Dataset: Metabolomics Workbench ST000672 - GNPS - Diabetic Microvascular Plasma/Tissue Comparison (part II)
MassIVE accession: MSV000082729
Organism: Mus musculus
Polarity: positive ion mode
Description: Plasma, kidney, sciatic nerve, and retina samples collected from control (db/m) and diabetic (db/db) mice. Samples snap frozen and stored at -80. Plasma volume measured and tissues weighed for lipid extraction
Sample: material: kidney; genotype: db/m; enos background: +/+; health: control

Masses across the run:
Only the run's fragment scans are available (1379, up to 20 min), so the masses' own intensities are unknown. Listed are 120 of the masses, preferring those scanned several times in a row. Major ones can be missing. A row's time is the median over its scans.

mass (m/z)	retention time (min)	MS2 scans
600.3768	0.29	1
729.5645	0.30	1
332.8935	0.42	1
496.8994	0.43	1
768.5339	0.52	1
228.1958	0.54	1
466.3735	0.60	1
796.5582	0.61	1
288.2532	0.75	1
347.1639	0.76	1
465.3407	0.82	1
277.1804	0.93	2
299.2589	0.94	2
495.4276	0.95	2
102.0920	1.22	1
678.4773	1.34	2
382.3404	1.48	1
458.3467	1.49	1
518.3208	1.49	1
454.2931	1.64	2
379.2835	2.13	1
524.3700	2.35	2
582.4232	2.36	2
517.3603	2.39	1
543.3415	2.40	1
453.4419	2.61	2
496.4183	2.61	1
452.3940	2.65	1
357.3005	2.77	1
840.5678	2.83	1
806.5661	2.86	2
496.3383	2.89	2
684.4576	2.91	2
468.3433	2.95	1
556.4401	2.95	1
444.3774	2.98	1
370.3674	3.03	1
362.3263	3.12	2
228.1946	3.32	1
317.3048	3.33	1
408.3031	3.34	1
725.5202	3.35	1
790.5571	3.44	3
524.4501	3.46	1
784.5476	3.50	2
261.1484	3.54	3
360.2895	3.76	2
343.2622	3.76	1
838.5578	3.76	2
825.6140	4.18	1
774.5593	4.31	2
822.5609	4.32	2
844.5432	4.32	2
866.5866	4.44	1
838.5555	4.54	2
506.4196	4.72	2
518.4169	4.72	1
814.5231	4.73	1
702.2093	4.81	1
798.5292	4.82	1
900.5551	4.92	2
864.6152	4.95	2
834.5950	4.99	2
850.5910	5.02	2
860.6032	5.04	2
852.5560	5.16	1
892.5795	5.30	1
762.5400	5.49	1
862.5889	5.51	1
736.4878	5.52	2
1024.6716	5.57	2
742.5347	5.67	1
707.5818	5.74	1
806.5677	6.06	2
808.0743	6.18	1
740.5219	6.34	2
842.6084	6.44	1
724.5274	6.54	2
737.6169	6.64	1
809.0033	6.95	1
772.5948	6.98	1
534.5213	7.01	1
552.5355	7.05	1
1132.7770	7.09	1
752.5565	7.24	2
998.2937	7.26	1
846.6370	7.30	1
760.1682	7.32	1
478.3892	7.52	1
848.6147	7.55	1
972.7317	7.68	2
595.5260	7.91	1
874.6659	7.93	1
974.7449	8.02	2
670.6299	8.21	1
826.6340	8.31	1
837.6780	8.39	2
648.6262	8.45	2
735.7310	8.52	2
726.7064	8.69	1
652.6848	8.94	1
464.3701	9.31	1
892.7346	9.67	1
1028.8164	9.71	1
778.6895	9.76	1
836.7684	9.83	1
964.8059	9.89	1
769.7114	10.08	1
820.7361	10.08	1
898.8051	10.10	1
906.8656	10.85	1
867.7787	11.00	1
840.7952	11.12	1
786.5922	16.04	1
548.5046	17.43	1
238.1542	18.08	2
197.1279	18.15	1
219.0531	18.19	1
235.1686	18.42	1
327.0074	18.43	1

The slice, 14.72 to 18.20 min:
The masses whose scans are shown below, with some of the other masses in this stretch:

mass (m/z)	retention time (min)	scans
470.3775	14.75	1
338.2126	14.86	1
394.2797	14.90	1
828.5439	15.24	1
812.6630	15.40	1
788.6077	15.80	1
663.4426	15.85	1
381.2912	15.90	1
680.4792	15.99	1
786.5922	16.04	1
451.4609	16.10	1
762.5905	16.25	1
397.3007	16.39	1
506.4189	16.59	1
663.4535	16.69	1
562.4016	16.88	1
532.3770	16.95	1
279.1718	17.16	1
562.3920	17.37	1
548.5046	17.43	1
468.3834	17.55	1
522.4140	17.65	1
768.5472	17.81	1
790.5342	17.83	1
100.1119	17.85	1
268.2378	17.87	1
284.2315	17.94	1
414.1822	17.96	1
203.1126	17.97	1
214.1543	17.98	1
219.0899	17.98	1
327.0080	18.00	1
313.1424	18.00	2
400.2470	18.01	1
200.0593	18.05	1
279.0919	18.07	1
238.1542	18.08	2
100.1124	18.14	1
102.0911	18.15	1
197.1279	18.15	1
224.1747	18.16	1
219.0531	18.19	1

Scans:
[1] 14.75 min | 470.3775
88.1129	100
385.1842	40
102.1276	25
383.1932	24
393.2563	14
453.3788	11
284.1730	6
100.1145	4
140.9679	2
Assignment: Low-mass fragments fit 102.1276 C6H16N+, 88.1129 C5H14N+. Formula: undetermined. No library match.

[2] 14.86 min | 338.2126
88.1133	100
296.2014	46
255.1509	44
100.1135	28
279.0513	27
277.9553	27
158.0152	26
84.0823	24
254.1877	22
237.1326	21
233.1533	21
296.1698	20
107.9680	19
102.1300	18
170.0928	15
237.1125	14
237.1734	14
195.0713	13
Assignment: Mass differences fit C2H2O to 296.2014. Low-mass fragments fit 88.1133 C5H14N+. Formula: undetermined. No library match.

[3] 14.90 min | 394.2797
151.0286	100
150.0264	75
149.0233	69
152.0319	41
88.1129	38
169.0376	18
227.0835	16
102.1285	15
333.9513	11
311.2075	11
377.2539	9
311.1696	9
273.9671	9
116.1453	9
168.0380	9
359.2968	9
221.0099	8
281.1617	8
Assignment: Low-mass fragments fit 102.1285 C6H16N+, 88.1129 C5H14N+. Formula: undetermined. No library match.

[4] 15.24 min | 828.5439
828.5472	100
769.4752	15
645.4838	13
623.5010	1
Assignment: Likely formula C46H80NO8P ([M+Na]+, ion C46H80NNaO8P+). Confidence 0.92. Class: Glycerophospholipids.
Assigned peaks:
769.4752 C43H71NaO8P+ (loss of C3H9N)
828.5472 precursor

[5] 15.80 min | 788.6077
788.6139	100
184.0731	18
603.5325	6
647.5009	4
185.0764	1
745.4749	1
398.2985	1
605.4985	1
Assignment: Likely the lipid PC 36:1 (C44H86NO8P, [M+H]+). Confidence 0.89.
Assigned peaks:
603.5325 C39H71O4+
647.5009 C36H72O7P+
788.6139 precursor

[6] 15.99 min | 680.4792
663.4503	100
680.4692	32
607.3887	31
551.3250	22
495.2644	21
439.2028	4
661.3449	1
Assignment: Likely Tris(2,4-di-tert-butylphenyl)phosphate, CC(C)(C)c1ccc(OP(=O)(Oc2ccc(C(C)(C)C)cc2C(C)(C)C)Oc2ccc(C(C)(C)C)cc2C(C)(C)C)c(C(C)(C)C)c1 or a close isomer (C42H63O4P, [M+NH4]+). Confidence 0.78. Class: Organic phosphoric acids and derivatives.
Assigned peaks:
495.2644 C30H40O4P+
551.3250 C34H48O4P+
607.3887 C38H56O4P+ (loss of C4H11N)
663.4503 C42H64O4P+ (loss of NH3)
Chance of each structure for C42H63O4P [M+NH4]+:
Tris(2,4-di-tert-butylphenyl)phosphate, CC(C)(C)c1ccc(OP(=O)(Oc2ccc(C(C)(C)C)cc2C(C)(C)C)Oc2ccc(C(C)(C)C)cc2C(C)(C)C)c(C(C)(C)C)c1 0.36
tris(3,5-ditert-butylphenyl) phosphate, CC(C)(C)c1cc(OP(=O)(Oc2cc(C(C)(C)C)cc(C(C)(C)C)c2)Oc2cc(C(C)(C)C)cc(C(C)(C)C)c2)cc(C(C)(C)C)c1 0.04
none of these 0.60

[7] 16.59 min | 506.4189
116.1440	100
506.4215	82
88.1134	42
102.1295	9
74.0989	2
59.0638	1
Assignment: Candidate ion formulas, none certain: C31H56NO4+ 0.71. If right, neutral C31H55NO4, [M+H]+. Assuming C31H56NO4+: assigned ions: 116.1440 C7H18N+, 88.1134 C5H14N+. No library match.

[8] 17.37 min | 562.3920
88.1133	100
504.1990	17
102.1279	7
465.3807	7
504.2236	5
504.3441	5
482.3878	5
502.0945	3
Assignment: Low-mass fragments fit 102.1279 C6H16N+, 88.1133 C5H14N+. Candidate ion formulas, none certain: C29H56NO9+ 0.26. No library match.

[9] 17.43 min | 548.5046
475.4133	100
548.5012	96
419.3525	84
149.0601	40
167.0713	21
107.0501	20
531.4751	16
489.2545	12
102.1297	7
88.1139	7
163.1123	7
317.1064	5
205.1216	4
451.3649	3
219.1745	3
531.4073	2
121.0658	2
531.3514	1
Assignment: Likely Irganox 1076, CCCCCCCCCCCCCCCCCCOC(=O)CCc1cc(C(C)(C)C)c(O)c(C(C)(C)C)c1 or a close isomer (C35H62O3, [M+NH4]+). Confidence 0.90. Class: Fatty Acyls.
Assigned peaks:
107.0501 C7H7O+
149.0601 C9H9O2+
163.1123 C11H15O+
167.0713 C9H11O3+
419.3525 C27H47O3+
475.4133 C31H55O3+ (loss of C4H11N)
531.4751 C35H63O3+ (loss of NH3)
548.5012 precursor
Chance of each structure for C35H62O3 [M+NH4]+:
Irganox 1076, CCCCCCCCCCCCCCCCCCOC(=O)CCc1cc(C(C)(C)C)c(O)c(C(C)(C)C)c1 0.41
none of these 0.59

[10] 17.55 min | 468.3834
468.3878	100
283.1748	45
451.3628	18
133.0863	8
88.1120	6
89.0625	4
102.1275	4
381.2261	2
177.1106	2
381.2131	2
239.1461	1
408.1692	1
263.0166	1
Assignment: Low-mass fragments fit 102.1275 C6H16N+, 88.1120 C5H14N+. Formula: undetermined. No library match.

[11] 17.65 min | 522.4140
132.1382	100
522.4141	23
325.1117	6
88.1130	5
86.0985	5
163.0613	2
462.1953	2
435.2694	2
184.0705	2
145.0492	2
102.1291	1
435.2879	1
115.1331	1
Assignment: Candidate ion formulas, none certain: C31H56NO5+ 0.64. Assuming C31H56NO5+: assigned product ions: 132.1382 C7H18NO+, 88.1130 C5H14N+. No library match.

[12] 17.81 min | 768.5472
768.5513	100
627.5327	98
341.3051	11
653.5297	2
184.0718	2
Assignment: Tentative composition C43H79NO8P+. Confidence 0.82. Class: Glycerophospholipids.
Assigned peaks:
341.3051 C21H41O3+
627.5327 C41H71O4+
768.5513 precursor

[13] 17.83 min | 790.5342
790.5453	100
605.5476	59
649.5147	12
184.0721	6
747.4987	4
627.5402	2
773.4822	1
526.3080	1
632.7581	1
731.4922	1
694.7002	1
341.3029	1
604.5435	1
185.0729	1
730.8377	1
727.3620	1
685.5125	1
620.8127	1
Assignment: Tentative composition C43H78NNaO8P+. This spectrum alone may not be enough to confirm it. Confidence 0.63.
Assigned peaks:
649.5147 C41H70NaO4+
747.4987 C41H73NaO8P+ (loss of C2H5N)
790.5453 precursor

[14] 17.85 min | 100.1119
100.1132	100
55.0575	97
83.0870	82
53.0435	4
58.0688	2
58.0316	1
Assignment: Composition C6H14N+; not identified further.

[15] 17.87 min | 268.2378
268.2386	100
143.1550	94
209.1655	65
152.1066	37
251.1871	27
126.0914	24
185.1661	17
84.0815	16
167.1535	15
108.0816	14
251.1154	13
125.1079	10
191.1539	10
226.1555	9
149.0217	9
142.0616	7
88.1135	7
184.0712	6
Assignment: Mass differences fit C3H9N to 209.1655. Low-mass fragments fit 143.1550 C8H19N2+, 125.1079 C7H13N2+, 108.0816 C7H10N+, 84.0815 C5H10N+. Often a marker: 84.0815 (lysine or pipecolate immonium); isomers are possible. Candidate ion formulas, none certain: C15H30N3O+ 0.49. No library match.

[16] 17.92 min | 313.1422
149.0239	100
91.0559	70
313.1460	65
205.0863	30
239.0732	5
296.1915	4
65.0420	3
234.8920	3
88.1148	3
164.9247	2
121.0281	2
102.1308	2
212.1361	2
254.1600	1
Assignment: Likely Benzyl butyl phthalate, CCCCOC(=O)c1ccccc1C(=O)OCc1ccccc1 or a close isomer (C19H20O4, [M+H]+). A better scan would help confirm this. Confidence 0.84.
Assigned peaks:
149.0239 C8H5O3+
205.0863 C12H13O3+
313.1460 precursor

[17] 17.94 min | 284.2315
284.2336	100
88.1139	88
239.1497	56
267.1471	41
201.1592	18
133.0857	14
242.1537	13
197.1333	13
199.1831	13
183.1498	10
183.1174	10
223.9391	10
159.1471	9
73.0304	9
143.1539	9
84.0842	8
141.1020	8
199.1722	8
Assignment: Low-mass fragments fit 143.1539 C8H19N2+. Formula: undetermined. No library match.

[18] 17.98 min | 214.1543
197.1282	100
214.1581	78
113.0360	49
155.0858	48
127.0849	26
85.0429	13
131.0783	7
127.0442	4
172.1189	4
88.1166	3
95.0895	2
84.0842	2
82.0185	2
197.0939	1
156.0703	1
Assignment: Mass differences fit NH3 to 197.1282. Formula: undetermined. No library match.

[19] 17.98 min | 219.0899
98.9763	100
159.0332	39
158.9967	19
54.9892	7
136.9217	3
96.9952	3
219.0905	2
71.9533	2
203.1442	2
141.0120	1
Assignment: Likely metal adduct ion. Confidence 0.71.

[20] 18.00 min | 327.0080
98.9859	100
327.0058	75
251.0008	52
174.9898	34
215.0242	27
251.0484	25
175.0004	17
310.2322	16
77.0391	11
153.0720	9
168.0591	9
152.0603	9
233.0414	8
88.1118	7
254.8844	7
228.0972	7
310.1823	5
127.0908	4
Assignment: Tentative composition C9H19Cl3O4P+. A better scan would help confirm this.

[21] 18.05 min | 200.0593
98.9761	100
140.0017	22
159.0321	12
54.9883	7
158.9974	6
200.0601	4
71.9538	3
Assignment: Probably not a sample metabolite as such: calcium adduct ion, CaC7H14NO3+. Confidence 0.58.

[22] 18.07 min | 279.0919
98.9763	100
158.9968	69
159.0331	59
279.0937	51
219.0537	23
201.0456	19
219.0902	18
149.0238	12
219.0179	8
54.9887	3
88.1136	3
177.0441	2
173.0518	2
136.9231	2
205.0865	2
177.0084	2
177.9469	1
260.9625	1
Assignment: Likely metal adduct ion. Confidence 0.56.

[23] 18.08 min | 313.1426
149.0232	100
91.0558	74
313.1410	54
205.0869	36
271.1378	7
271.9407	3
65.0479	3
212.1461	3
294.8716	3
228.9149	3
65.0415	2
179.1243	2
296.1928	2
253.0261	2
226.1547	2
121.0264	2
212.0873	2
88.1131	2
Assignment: Likely Benzyl butyl phthalate, CCCCOC(=O)c1ccccc1C(=O)OCc1ccccc1 or a close isomer (C19H20O4, [M+H]+). A better scan would help confirm this. Confidence 0.83.
Assigned peaks:
149.0232 C8H5O3+
205.0869 C12H13O3+
313.1410 precursor

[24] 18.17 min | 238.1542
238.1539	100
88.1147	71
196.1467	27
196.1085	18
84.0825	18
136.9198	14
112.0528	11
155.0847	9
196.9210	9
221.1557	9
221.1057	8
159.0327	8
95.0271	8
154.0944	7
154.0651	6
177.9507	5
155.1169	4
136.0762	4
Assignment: Tentative composition C12H20N3O2+. Another ion of the same compound would help confirm this.

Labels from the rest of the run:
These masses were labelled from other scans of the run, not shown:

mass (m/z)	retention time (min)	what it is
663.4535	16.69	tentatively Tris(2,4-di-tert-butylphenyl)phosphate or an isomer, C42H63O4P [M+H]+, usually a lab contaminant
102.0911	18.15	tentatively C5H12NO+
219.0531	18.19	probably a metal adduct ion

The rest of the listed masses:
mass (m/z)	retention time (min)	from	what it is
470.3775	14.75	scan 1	no label
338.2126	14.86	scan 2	no label
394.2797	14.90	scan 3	no label
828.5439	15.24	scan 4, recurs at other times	probably C46H80NO8P [M+Na]+ (perhaps background, or a peak's tail)
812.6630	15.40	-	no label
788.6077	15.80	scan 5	likely PC 36:1, C44H86NO8P [M+H]+
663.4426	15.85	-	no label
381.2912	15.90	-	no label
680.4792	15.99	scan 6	likely Tris(2,4-di-tert-butylphenyl)phosphate or an isomer, C42H63O4P [M+NH4]+, usually a lab contaminant
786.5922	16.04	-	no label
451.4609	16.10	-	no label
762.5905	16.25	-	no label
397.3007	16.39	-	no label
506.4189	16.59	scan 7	no label
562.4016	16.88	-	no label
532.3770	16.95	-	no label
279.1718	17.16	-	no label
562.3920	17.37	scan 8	no label
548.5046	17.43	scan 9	likely Irganox 1076 or an isomer, C35H62O3 [M+NH4]+, usually a lab contaminant
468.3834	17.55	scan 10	no label
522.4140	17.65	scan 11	no label
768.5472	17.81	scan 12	tentatively C43H79NO8P+
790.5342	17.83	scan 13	tentatively C43H78NNaO8P+
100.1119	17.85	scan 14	probably C6H14N+
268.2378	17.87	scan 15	no label
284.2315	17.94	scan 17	no label
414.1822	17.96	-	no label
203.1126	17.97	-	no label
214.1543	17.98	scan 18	no label
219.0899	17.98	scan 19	probably a metal adduct ion
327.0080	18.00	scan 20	tentatively C9H19Cl3O4P+
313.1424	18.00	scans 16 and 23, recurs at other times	likely Benzyl butyl phthalate or an isomer, C19H20O4 [M+H]+, usually a lab contaminant (perhaps background, or a peak's tail)
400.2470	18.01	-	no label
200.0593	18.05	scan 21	probably a calcium adduct ion
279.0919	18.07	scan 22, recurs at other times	probably a metal adduct ion (perhaps background, or a peak's tail)
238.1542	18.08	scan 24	tentatively C12H20N3O2+
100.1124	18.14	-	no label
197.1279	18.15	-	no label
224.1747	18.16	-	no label